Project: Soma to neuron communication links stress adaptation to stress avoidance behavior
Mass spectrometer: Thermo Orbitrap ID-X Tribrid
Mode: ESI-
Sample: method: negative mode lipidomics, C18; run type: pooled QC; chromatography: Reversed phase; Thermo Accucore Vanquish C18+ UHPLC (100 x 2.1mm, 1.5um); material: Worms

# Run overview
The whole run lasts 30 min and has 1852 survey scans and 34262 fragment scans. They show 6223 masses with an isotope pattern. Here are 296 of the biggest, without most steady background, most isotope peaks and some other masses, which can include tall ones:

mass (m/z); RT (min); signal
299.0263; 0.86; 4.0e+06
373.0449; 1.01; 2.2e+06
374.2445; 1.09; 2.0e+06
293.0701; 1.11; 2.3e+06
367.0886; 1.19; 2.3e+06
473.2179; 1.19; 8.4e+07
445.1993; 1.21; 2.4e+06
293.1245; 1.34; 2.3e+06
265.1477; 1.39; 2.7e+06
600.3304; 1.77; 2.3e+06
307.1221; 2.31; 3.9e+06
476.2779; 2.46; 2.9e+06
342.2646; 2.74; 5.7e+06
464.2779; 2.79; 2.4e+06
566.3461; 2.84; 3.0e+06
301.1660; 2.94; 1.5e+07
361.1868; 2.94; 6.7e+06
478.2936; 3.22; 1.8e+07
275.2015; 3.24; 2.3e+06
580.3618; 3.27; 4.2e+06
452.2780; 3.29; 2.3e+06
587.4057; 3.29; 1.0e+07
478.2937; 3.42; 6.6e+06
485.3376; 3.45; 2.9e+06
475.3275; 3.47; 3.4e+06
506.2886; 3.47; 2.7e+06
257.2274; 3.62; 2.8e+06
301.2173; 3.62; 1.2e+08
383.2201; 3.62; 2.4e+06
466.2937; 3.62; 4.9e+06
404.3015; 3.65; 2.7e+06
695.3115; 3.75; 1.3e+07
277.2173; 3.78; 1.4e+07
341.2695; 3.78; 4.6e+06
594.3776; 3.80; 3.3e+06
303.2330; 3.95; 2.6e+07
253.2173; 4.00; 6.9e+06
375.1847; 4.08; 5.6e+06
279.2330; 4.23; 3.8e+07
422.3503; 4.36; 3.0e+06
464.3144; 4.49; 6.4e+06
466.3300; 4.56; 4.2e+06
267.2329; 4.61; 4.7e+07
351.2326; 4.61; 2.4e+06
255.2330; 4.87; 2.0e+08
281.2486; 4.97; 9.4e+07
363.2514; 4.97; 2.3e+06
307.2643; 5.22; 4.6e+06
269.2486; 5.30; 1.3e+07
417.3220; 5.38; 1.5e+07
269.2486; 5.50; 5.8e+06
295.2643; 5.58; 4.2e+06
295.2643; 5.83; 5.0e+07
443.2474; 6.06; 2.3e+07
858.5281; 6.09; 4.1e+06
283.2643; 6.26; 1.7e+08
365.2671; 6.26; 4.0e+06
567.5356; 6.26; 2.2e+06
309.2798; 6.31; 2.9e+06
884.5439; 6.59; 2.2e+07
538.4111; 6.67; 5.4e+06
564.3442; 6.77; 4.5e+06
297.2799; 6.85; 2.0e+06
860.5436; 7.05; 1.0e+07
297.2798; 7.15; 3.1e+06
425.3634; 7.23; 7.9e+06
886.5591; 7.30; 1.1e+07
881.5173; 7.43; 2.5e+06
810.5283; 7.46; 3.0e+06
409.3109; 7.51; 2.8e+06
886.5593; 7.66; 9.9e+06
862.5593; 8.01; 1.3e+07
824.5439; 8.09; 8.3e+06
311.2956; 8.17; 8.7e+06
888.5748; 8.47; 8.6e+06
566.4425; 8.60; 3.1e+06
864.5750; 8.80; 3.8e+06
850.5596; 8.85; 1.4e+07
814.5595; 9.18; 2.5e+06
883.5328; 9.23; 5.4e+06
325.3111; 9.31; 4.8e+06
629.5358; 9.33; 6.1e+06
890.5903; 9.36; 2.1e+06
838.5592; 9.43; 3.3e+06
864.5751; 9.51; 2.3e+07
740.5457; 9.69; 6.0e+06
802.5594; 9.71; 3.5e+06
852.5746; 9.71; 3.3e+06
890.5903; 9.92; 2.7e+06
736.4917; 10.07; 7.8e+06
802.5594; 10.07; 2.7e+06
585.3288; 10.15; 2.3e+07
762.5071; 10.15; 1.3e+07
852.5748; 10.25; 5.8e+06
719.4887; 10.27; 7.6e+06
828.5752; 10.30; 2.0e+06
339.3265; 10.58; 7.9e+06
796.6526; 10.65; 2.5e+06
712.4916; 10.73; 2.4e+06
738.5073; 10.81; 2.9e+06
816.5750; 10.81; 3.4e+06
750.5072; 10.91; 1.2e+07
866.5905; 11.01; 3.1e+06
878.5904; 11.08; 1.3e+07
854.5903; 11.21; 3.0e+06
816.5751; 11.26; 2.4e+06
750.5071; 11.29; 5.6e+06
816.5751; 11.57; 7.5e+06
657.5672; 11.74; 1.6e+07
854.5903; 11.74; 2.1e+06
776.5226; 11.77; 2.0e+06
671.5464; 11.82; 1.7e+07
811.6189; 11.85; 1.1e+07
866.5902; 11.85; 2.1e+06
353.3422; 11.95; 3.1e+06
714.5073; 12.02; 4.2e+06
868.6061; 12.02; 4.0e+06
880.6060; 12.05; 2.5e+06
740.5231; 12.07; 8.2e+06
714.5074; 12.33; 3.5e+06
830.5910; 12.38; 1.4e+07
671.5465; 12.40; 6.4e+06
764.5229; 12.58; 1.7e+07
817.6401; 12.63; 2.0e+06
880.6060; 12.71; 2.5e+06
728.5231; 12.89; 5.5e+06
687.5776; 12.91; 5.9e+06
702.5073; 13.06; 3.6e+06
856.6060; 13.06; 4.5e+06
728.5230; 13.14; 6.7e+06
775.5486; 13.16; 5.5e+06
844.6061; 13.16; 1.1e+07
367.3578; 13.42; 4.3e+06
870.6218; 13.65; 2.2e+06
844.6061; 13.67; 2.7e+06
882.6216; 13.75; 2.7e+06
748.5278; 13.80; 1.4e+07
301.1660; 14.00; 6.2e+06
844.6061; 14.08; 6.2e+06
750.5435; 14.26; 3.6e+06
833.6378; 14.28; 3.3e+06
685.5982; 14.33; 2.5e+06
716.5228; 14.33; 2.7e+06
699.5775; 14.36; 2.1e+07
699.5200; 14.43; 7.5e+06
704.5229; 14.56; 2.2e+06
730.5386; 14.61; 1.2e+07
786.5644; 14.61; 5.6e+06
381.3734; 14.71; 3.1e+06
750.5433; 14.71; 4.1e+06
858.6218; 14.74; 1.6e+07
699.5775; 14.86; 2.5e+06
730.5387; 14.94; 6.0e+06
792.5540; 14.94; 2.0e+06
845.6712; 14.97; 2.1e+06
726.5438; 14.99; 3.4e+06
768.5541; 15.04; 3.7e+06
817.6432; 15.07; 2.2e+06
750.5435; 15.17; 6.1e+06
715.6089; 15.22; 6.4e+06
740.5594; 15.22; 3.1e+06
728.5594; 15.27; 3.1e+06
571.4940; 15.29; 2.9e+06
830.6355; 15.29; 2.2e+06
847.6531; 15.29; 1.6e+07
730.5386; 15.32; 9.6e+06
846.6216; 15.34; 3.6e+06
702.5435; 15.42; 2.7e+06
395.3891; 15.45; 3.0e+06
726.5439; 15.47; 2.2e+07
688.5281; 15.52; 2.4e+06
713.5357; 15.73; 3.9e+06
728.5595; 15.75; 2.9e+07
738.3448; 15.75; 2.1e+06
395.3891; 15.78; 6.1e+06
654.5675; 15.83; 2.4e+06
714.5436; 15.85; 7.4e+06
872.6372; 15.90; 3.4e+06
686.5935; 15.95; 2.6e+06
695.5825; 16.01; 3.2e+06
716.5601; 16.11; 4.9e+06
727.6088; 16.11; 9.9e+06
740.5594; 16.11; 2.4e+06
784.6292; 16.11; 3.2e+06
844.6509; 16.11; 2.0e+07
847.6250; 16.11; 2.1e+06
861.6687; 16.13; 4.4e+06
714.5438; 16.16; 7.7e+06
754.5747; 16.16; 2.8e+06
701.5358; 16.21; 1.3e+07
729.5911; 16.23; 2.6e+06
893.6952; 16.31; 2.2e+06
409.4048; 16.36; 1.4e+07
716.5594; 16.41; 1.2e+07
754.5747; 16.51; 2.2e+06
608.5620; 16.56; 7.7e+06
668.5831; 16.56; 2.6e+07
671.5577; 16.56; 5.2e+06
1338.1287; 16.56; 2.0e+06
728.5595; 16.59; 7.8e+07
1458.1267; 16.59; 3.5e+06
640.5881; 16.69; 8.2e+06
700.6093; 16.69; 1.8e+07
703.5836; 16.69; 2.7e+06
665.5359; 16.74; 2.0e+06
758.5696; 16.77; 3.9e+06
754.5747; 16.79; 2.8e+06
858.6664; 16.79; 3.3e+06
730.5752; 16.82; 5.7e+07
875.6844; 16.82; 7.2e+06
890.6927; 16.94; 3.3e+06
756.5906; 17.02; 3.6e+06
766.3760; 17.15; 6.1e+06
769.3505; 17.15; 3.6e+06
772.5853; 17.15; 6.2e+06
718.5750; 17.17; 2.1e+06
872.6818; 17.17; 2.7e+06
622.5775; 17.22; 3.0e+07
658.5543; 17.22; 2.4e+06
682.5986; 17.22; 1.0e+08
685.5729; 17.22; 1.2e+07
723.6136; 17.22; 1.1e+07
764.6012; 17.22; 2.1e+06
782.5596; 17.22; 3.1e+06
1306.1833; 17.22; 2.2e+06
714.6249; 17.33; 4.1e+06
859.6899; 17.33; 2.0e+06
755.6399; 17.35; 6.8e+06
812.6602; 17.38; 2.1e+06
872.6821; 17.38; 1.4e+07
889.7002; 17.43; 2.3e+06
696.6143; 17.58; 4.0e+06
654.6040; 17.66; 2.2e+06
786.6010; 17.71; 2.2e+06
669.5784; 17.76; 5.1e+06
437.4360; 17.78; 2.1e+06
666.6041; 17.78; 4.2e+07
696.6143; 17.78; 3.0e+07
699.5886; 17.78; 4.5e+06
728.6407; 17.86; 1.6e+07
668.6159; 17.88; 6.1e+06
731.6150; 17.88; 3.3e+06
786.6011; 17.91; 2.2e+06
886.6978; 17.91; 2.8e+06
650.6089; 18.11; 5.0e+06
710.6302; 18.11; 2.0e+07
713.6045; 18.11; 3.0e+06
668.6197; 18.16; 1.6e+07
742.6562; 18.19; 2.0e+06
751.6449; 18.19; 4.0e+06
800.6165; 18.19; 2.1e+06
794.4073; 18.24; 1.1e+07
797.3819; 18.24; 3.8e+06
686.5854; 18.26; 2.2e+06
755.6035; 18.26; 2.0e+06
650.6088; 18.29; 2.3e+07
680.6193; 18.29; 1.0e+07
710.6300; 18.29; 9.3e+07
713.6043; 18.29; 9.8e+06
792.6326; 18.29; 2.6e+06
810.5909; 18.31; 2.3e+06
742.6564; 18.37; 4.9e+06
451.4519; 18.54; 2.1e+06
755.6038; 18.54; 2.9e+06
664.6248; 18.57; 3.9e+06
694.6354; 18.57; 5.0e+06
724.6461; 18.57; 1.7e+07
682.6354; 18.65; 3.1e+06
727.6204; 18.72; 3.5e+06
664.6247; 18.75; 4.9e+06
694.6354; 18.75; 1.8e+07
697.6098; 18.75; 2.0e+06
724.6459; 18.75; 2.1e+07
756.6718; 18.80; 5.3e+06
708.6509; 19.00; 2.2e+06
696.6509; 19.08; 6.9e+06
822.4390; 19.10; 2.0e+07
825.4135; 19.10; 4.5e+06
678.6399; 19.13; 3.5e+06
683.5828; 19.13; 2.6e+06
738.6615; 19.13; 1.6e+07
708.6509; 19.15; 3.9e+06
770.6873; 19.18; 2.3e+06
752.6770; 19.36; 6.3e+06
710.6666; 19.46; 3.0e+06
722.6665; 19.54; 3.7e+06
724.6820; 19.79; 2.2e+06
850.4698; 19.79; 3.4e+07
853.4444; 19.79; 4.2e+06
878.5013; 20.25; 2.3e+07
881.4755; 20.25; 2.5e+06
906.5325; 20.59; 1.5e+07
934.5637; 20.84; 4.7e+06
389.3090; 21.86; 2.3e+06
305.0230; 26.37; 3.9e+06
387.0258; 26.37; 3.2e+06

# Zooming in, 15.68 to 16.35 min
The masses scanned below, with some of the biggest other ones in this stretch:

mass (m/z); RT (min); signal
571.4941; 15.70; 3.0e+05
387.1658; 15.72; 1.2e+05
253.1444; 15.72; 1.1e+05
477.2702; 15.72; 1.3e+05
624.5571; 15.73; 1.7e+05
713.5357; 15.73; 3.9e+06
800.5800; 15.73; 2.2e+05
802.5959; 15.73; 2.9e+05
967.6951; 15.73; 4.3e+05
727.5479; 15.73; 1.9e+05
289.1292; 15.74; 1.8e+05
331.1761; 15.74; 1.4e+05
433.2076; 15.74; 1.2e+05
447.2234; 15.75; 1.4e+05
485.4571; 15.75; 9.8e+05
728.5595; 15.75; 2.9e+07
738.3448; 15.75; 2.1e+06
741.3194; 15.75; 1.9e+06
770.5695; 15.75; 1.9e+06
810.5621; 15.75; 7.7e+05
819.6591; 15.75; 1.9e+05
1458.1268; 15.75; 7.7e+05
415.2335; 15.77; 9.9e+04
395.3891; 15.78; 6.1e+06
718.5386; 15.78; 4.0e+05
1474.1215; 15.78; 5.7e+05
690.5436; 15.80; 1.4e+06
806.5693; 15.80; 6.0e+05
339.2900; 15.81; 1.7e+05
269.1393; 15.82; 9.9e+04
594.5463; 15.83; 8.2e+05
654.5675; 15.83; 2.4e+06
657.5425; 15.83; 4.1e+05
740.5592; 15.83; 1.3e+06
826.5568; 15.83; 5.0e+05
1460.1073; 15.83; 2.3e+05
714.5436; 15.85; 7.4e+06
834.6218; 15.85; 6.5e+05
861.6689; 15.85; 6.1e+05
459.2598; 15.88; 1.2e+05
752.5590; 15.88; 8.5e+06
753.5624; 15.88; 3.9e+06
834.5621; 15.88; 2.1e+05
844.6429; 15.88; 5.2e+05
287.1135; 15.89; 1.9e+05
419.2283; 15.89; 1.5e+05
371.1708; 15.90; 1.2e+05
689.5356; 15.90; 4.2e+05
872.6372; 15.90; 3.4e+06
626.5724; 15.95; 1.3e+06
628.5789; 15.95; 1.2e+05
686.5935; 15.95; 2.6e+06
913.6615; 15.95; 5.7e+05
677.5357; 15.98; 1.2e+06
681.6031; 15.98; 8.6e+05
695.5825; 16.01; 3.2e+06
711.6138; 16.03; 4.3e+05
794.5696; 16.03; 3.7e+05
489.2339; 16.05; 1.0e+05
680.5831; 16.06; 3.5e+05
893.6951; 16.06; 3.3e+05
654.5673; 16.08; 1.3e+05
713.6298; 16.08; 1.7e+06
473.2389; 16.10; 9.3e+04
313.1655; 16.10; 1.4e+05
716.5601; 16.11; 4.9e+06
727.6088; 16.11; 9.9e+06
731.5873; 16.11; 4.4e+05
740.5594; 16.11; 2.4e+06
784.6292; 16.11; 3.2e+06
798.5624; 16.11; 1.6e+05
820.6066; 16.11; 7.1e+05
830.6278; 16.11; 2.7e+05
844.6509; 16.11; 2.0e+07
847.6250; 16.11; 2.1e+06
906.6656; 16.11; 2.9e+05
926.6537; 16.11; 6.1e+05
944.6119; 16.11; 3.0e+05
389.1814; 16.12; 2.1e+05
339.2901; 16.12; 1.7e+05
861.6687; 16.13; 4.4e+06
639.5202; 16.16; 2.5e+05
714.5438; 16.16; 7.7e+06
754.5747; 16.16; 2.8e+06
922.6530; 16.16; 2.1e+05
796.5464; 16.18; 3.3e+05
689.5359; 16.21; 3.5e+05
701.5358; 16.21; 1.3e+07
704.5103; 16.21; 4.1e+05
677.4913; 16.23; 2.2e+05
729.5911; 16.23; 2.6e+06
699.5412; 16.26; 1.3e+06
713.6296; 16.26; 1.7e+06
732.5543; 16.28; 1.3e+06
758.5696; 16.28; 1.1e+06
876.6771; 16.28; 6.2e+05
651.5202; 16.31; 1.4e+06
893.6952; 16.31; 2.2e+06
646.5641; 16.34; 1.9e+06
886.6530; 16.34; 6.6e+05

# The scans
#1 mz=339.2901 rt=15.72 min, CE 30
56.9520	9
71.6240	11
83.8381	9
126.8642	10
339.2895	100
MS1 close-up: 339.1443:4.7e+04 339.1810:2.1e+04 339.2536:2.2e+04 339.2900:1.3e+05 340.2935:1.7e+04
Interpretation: Tentative composition C21H39O3-. This scan alone may not settle the call.

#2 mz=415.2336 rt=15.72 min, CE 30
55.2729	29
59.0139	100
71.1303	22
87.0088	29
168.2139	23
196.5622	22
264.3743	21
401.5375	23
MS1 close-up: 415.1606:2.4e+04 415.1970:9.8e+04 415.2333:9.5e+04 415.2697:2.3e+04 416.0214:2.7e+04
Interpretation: Tentative composition C21H35O8-. Some main peaks are unassigned, so the spectrum may be mixed. The spectrum may be mixed.

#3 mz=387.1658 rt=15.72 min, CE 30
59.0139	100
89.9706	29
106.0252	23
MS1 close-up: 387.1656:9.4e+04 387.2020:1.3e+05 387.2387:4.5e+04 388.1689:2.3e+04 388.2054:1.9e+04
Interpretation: Tentative composition C18H27O9-. The spectrum may be mixed.
Peak assignments:
  59.0139: C2H3O2-

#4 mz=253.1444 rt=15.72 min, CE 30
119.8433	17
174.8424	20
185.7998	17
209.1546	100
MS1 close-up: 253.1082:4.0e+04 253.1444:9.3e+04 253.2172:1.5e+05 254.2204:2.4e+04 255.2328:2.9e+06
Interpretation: C14H21O4-; most likely C14H22O4 as [M-H]-. No structure assigned. The spectrum may be mixed.
Possible structures for C14H22O4 [M-H]- (probability):
  C=C1C(=O)OC(CCCCCCCC)C1C(=O)O, p=0.26
  other, p=0.74
Peak assignments:
  209.1546: C13H21O2- (loss of CO2)

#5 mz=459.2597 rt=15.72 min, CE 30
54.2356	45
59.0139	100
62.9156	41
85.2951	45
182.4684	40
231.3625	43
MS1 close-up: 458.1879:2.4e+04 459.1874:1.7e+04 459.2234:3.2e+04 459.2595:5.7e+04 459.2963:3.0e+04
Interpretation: Tentative composition C23H39O9-. This scan alone may not settle the call. Some main peaks are unassigned, so the spectrum may be mixed. The spectrum may be mixed.

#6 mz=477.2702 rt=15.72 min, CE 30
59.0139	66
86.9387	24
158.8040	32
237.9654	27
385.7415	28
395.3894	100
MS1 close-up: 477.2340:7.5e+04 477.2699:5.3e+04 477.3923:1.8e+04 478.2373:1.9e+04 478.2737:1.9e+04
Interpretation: Tentative composition C23H41O10-. This scan alone may not settle the call. Some main peaks are unassigned, so the spectrum may be mixed. The spectrum may be mixed.

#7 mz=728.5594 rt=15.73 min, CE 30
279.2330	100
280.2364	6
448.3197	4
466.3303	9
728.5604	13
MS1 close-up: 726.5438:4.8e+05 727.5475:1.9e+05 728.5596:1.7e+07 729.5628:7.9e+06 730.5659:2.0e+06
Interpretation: Tentatively the lipid PE O-36:2 (C41H80NO7P, [M-H]-).
Peak assignments:
  279.2330: C18H31O2-
  448.3197: C23H47NO5P-
  466.3303: C23H49NO6P-
  728.5604: precursor

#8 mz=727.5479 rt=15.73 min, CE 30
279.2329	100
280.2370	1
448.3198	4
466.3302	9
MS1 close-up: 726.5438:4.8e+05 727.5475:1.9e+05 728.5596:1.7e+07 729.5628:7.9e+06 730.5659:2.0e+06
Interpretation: Tentatively the lipid PE O-36:3 (C41H78NO7P, [M-H]-). What was isolated is the M+1 isotope of that ion.

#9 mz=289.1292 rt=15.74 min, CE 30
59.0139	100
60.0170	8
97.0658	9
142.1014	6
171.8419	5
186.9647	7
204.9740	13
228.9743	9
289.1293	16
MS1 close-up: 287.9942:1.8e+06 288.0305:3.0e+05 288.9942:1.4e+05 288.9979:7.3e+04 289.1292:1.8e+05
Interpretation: Tentative composition C13H21O7-. This scan alone may not settle the call. The spectrum may be mixed.
Peak assignments:
  59.0139: C2H3O2-
  97.0658: C6H9O- (loss of C7H12O6)
  289.1293: precursor

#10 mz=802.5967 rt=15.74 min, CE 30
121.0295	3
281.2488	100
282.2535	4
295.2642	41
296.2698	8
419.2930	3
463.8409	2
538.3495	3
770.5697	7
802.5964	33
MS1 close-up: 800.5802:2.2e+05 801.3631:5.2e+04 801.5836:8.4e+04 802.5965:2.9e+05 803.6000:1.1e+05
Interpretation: Likely the lipid PS O-38:1 (C44H86NO9P, [M-H]-).
Peak assignments:
  281.2488: C18H33O2-
  295.2642: C19H35O2-
  770.5697: C43H81NO8P- (loss of CH4O)
  802.5964: precursor

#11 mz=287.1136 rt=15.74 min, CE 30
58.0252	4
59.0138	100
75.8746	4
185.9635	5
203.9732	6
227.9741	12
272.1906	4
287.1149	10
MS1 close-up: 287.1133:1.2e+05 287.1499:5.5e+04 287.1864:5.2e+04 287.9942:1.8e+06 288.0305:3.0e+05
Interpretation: Tentative formulas, best first: C13H19O7- 0.40. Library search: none. The spectrum may be mixed.

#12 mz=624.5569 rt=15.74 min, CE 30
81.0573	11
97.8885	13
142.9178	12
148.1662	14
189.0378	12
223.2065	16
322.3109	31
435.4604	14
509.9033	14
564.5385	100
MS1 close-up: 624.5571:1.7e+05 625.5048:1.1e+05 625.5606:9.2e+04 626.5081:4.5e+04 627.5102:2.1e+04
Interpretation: Ion formula C38H74NO5-; adduct and structure open. This scan alone may not settle the call.

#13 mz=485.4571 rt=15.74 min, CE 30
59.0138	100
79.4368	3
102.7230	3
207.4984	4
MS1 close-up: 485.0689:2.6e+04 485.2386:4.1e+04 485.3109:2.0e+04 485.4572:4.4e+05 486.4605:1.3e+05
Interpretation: Tentative composition C30H61O4-. This scan alone may not settle the call.
Peak assignments:
  59.0138: C2H3O2-

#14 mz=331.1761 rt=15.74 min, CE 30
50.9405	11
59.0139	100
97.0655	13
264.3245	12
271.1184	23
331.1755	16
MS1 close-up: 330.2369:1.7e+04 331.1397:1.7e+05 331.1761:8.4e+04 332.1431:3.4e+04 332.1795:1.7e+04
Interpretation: Ion formula C16H27O7-; adduct and structure open. This scan alone may not settle the call. The spectrum may be mixed.
Peak assignments:
  59.0139: C2H3O2-
  97.0655: C6H9O-
  271.1184: C13H19O6- (loss of C3H8O)
  331.1755: precursor

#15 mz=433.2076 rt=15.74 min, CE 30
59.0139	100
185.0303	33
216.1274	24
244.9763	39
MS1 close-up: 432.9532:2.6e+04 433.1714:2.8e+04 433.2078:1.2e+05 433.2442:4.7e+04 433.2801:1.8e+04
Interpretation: Tentative composition C20H33O10-.
Peak assignments:
  59.0139: C2H3O2-
  185.0303: C4H9O8-

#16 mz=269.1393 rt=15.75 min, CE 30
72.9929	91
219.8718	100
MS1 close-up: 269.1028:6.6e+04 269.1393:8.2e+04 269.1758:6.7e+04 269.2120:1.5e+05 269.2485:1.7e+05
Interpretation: Tentative composition C14H21O5-. This scan alone may not settle the call. The spectrum may be mixed.

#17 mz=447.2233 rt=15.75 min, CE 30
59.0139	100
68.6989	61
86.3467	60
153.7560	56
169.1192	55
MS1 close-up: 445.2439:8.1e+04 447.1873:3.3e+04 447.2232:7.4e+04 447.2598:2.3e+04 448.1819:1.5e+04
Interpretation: Ion formula C21H35O10-; adduct and structure open. This scan alone may not settle the call. Some main peaks are unassigned, so the spectrum may be mixed.

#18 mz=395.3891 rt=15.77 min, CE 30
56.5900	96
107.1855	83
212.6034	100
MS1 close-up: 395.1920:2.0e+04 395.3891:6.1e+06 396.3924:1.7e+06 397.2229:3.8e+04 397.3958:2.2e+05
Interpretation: Tentative composition C26H51O2-. This scan alone may not settle the call. Some main peaks are unassigned, so the spectrum may be mixed.

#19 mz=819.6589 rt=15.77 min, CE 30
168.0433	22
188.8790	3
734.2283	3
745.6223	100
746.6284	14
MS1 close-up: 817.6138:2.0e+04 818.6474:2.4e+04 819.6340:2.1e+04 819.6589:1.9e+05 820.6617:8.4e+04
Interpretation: Likely the lipid SM 38:0;O2 (C43H89N2O6P, [M+CH3COO]-).
Peak assignments:
  168.0433: C4H11NO4P-
  745.6223: C42H86N2O6P- (loss of C3H6O2)

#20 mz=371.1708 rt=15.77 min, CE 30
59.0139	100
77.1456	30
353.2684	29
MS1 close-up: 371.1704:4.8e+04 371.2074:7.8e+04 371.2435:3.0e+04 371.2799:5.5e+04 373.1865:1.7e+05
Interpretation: Ion formula C18H27O8-; adduct and structure open. This scan alone may not settle the call. The spectrum may be mixed.
Peak assignments:
  59.0139: C2H3O2-

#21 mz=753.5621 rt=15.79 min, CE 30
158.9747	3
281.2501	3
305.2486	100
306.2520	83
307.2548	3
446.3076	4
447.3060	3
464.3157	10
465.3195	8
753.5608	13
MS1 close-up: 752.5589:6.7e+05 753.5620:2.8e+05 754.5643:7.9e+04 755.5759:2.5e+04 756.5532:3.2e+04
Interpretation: Lipid PE O-38:4 (C43H80NO7P, [M-H]-); chains and positions are not fixed. What was isolated is the M+1 isotope of that ion.

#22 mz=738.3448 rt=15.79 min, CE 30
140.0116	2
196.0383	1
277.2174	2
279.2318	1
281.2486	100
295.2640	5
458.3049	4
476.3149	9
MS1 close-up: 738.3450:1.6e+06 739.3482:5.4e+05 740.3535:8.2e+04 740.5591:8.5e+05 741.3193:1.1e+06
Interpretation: Tentative formulas, best first: C35H52N3O14- 0.15. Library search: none.

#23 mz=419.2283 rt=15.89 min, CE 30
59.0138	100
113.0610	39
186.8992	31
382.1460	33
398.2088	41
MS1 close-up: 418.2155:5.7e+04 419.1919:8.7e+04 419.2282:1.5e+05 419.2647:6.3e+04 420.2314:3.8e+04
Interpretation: Ion formula C20H35O9-; adduct and structure open. This scan alone may not settle the call.
Peak assignments:
  59.0138: C2H3O2-
  113.0610: C6H9O2-

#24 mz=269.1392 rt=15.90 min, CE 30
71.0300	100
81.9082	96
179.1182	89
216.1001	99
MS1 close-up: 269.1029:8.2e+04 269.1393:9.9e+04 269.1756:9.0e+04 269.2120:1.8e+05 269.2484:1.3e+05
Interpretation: Tentative composition C14H21O5-. This scan alone may not settle the call. The spectrum may be mixed.

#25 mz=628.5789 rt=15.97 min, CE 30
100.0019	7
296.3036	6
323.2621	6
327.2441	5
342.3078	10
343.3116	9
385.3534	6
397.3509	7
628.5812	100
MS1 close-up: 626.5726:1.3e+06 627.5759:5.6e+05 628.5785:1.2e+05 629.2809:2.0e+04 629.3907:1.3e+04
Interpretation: Tentative composition C38H76NO5-. What was isolated is the M+2 isotope of that ion.

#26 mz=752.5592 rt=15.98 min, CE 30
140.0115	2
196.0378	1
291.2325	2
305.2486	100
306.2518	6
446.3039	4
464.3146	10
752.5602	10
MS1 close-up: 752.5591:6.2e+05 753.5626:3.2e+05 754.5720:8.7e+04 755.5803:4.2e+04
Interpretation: C43H79NO7P-; most likely C43H80NO7P as [M-H]-. No structure assigned. Likely class: Glycerophospholipids.
Peak assignments:
  305.2486: C20H33O2-
  446.3039: C23H45NO5P-
  464.3146: C23H47NO6P-
  752.5602: precursor

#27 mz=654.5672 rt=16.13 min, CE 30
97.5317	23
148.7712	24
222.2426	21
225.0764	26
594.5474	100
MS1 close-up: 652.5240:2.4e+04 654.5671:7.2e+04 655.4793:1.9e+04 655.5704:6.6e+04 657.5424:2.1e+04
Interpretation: Ion formula C39H76NO6-; adduct and structure open.
Peak assignments:
  225.0764: C11H13O5-
  594.5474: C37H72NO4- (loss of C2H4O2)

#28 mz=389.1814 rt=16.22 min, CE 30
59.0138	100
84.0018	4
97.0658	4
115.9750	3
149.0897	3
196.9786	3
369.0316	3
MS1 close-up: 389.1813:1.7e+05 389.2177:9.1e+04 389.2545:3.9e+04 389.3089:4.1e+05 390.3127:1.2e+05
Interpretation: Tentative composition C18H29O9-. The spectrum may be mixed.
Peak assignments:
  59.0138: C2H3O2-

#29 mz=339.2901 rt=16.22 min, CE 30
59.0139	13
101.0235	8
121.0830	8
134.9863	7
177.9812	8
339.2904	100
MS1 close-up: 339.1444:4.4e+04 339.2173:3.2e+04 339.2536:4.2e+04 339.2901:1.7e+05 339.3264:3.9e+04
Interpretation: Tentative composition C21H39O3-. The spectrum may be mixed.

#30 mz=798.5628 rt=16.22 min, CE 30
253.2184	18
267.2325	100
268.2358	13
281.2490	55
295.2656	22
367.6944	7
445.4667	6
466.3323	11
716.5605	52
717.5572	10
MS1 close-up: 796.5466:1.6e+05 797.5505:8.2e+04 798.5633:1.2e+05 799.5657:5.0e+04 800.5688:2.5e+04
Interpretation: Tentative composition C44H81NO9P-. This ion alone may not settle the call.
Peak assignments:
  267.2325: C17H31O2-
  281.2490: C18H33O2-
  716.5605: C40H79NO7P- (loss of C4H2O2)

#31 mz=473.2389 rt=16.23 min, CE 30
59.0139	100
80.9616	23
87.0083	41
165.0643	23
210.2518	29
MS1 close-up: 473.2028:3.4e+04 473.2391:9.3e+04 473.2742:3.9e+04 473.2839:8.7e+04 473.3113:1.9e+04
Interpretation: Tentative composition C23H37O10-. This ion alone may not settle the call. The spectrum may be mixed.
Peak assignments:
  59.0139: C2H3O2-
  87.0083: C3H3O3-

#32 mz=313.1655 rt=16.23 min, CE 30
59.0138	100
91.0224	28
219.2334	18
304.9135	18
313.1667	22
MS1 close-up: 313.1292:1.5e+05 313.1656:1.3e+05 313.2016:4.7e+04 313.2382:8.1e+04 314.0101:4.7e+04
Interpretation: Tentative composition C16H25O6-. The spectrum may be mixed.
Peak assignments:
  59.0138: C2H3O2-
  313.1667: precursor

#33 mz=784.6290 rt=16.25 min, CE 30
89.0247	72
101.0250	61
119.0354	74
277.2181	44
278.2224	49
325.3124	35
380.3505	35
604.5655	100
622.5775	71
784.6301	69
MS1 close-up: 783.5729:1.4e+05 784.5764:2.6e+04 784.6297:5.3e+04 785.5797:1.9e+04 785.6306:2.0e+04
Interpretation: Tentative composition C45H86NO9-.
Peak assignments:
  89.0247: C3H5O3-
  101.0250: C4H5O3-
  119.0354: C4H7O4-
  277.2181: C18H29O2-
  622.5775: C39H76NO4- (loss of C6H10O5)
  784.6301: precursor

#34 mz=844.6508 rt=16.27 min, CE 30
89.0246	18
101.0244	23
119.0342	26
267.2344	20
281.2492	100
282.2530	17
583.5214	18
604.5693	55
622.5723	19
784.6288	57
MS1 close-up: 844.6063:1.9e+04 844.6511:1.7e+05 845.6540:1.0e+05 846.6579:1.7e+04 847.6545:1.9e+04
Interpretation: C47H90NO11-; most likely C45H87NO9 as [M+CH3COO]-. No structure assigned.
Peak assignments:
  89.0246: C3H5O3-
  101.0244: C4H5O3-
  119.0342: C4H7O4-
  281.2492: C18H33O2-
  784.6288: C45H86NO9- (loss of C2H4O2)

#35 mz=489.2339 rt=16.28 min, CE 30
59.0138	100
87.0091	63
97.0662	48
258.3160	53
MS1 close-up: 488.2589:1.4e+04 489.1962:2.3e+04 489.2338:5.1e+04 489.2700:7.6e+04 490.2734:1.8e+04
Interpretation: Tentative composition C23H37O11-. This scan alone may not settle the call. The spectrum may be mixed.
Peak assignments:
  59.0138: C2H3O2-
  87.0091: C3H3O3-
  97.0662: C6H9O-

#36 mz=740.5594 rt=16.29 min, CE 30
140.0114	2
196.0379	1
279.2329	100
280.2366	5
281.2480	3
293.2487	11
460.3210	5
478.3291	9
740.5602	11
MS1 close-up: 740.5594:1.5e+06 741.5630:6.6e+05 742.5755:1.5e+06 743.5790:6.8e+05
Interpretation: Ion formula C42H79NO7P-; adduct and structure open. Likely class: Glycerophospholipids.
Peak assignments:
  279.2329: C18H31O2-
  293.2487: C19H33O2-
  460.3210: C24H47NO5P-
  478.3291: C24H49NO6P-
  740.5602: precursor

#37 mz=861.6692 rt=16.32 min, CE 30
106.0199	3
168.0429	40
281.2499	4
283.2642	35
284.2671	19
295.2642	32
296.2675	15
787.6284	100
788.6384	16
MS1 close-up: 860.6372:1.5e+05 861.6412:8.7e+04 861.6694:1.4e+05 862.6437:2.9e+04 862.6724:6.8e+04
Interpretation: Ion formula C47H94N2O9P-; adduct and structure open.

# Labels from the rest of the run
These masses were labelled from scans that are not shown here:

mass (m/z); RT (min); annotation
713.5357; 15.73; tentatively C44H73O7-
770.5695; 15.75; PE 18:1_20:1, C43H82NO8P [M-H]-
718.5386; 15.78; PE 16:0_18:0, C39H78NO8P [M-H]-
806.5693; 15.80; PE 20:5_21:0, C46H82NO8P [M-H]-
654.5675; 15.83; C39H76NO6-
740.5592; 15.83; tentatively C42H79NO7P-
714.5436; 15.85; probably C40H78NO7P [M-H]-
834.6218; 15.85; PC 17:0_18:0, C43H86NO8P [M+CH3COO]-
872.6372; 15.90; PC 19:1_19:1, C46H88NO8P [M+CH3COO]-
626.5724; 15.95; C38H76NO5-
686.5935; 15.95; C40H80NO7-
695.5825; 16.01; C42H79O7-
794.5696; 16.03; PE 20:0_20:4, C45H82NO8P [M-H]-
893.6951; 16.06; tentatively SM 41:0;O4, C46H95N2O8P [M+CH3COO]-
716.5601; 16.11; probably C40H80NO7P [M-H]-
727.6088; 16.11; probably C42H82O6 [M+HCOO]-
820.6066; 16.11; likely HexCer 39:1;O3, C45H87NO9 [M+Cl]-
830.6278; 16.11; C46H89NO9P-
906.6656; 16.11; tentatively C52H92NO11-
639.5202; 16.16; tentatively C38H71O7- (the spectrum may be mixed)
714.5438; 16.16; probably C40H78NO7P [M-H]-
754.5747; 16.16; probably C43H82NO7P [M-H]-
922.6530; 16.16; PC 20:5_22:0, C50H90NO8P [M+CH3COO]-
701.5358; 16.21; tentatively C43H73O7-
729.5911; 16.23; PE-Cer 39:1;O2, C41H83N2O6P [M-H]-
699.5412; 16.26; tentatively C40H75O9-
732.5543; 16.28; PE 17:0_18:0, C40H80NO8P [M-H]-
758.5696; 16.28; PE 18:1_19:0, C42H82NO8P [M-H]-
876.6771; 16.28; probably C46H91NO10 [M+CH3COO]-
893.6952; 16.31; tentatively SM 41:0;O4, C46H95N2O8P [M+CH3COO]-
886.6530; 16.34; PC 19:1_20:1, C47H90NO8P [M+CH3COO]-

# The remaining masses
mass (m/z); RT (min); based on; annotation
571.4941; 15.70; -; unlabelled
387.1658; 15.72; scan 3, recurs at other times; tentatively C18H27O9- (the spectrum may be mixed) (perhaps background, or a peak's tail)
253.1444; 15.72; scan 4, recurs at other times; probably C14H22O4 [M-H]- (the spectrum may be mixed) (perhaps background, or a peak's tail)
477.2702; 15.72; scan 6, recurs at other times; tentatively C23H41O10- (the spectrum may be mixed) (perhaps background, or a peak's tail)
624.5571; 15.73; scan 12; probably C38H74NO5-
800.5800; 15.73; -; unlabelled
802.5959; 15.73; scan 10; likely PS O-38:1, C44H86NO9P [M-H]-
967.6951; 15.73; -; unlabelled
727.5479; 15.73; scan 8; perhaps an isotope peak of C41H77NO7P-
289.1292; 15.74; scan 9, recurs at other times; tentatively C13H21O7- (the spectrum may be mixed) (perhaps background, or a peak's tail)
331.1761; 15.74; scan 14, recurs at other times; probably C16H27O7- (the spectrum may be mixed) (perhaps background, or a peak's tail)
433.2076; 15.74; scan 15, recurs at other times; tentatively C20H33O10- (perhaps background, or a peak's tail)
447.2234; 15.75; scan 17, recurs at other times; probably C21H35O10- (the spectrum may be mixed) (perhaps background, or a peak's tail)
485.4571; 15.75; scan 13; tentatively C30H61O4-
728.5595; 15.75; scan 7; tentatively PE O-36:2, C41H80NO7P [M-H]-
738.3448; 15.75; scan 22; unlabelled
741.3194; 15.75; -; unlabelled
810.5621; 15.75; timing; probably [M-H+CH3COONa]- of the molecule that gives 728.5595 (tentatively PE O-36:2)
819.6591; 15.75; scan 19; likely SM 38:0;O2, C43H89N2O6P [M+CH3COO]-
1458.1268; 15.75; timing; probably [2M-H]- of the molecule that gives 728.5595 (tentatively PE O-36:2)
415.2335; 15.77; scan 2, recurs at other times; tentatively C21H35O8- (the spectrum may be mixed) (perhaps background, or a peak's tail)
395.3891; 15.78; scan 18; tentatively C26H51O2- (the spectrum may be mixed)
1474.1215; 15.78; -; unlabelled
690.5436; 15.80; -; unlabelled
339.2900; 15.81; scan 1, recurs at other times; tentatively C21H39O3- (perhaps background, or a peak's tail)
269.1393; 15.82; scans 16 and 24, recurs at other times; tentatively C14H21O5- (the spectrum may be mixed) (perhaps background, or a peak's tail)
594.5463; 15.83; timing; probably [M-H]- of the molecule that gives 654.5675 (C37H73NO4)
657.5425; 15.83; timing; probably [M+NO3]- of the molecule that gives 654.5675 (C37H73NO4)
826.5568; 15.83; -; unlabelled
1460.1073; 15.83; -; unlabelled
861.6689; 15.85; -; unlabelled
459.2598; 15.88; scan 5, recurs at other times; tentatively C23H39O9- (the spectrum may be mixed) (perhaps background, or a peak's tail)
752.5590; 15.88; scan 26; probably C43H80NO7P [M-H]-
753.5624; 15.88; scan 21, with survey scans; probably an isotope peak of 752.5590
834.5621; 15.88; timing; probably [M-H+CH3COONa]- of the molecule that gives 752.5590 (C43H80NO7P)
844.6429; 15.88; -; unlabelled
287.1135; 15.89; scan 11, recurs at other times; unlabelled (perhaps background, or a peak's tail)
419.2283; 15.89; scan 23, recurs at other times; probably C20H35O9- (perhaps background, or a peak's tail)
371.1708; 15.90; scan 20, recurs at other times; probably C18H27O8- (the spectrum may be mixed) (perhaps background, or a peak's tail)
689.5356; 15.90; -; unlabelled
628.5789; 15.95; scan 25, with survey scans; probably an isotope peak of 626.5724
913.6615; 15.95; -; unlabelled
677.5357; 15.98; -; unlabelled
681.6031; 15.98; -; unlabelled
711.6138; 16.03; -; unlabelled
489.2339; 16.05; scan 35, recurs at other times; tentatively C23H37O11- (the spectrum may be mixed) (perhaps background, or a peak's tail)
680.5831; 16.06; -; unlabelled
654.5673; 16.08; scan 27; C39H76NO6-
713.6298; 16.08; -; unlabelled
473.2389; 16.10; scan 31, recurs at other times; tentatively C23H37O10- (the spectrum may be mixed) (perhaps background, or a peak's tail)
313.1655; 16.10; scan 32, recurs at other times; tentatively C16H25O6- (the spectrum may be mixed) (perhaps background, or a peak's tail)
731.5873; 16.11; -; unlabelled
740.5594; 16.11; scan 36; C42H79NO7P-
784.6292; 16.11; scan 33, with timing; probably [M-H]- of the molecule that gives 820.6066 (likely HexCer 39:1;O3)
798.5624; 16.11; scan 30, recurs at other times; tentatively C44H81NO9P- (perhaps background, or a peak's tail)
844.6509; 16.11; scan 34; probably C45H87NO9 [M+CH3COO]-
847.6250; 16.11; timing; probably [M+NO3]- of the molecule that gives 820.6066 (likely HexCer 39:1;O3)
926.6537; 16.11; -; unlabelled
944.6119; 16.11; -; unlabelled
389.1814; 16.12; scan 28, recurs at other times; tentatively C18H29O9- (the spectrum may be mixed) (perhaps background, or a peak's tail)
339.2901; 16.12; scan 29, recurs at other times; tentatively C21H39O3- (the spectrum may be mixed) (perhaps background, or a peak's tail)
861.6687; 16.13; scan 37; probably C47H94N2O9P-
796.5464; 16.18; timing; probably [M-H+CH3COONa]- of the molecule that gives 714.5438 (C40H78NO7P)
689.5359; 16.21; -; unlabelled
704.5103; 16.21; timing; probably [M+NO3]- of the molecule that gives 701.5358 (tentatively C41H70O5)
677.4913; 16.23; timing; probably [M+Cl]- of the molecule that gives 701.5358 (tentatively C41H70O5)
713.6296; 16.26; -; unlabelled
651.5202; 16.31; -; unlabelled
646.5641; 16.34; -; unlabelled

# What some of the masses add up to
- At 15.75 min, 3 masses probably come from one molecule, tentatively PE O-36:2 (C41H80NO7P): 728.5595 [M-H]-, 810.5621 [M-H+CH3COONa]- and 1458.1268 [2M-H]-.
- At 15.83 min, 3 masses probably come from one molecule, C37H73NO4: 654.5675 [M+CH3COO]-, 594.5463 [M-H]- and 657.5425 [M+NO3]-.
- At 15.88 min, 2 masses probably come from one molecule, C43H80NO7P: 752.5590 [M-H]- and 834.5621 [M-H+CH3COONa]-.
- At 16.11 min, 3 masses probably come from one molecule, likely HexCer 39:1;O3 (C45H87NO9): 820.6066 [M+Cl]-, 784.6292 [M-H]- and 847.6250 [M+NO3]-.
- At 16.16 min, 2 masses probably come from one molecule, C40H78NO7P: 714.5438 [M-H]- and 796.5464 [M-H+CH3COONa]-.
- At 16.21 min, 3 masses probably come from one molecule, C41H70O5: 701.5358 [M+CH3COO]-, 677.4913 [M+Cl]- and 704.5103 [M+NO3]-.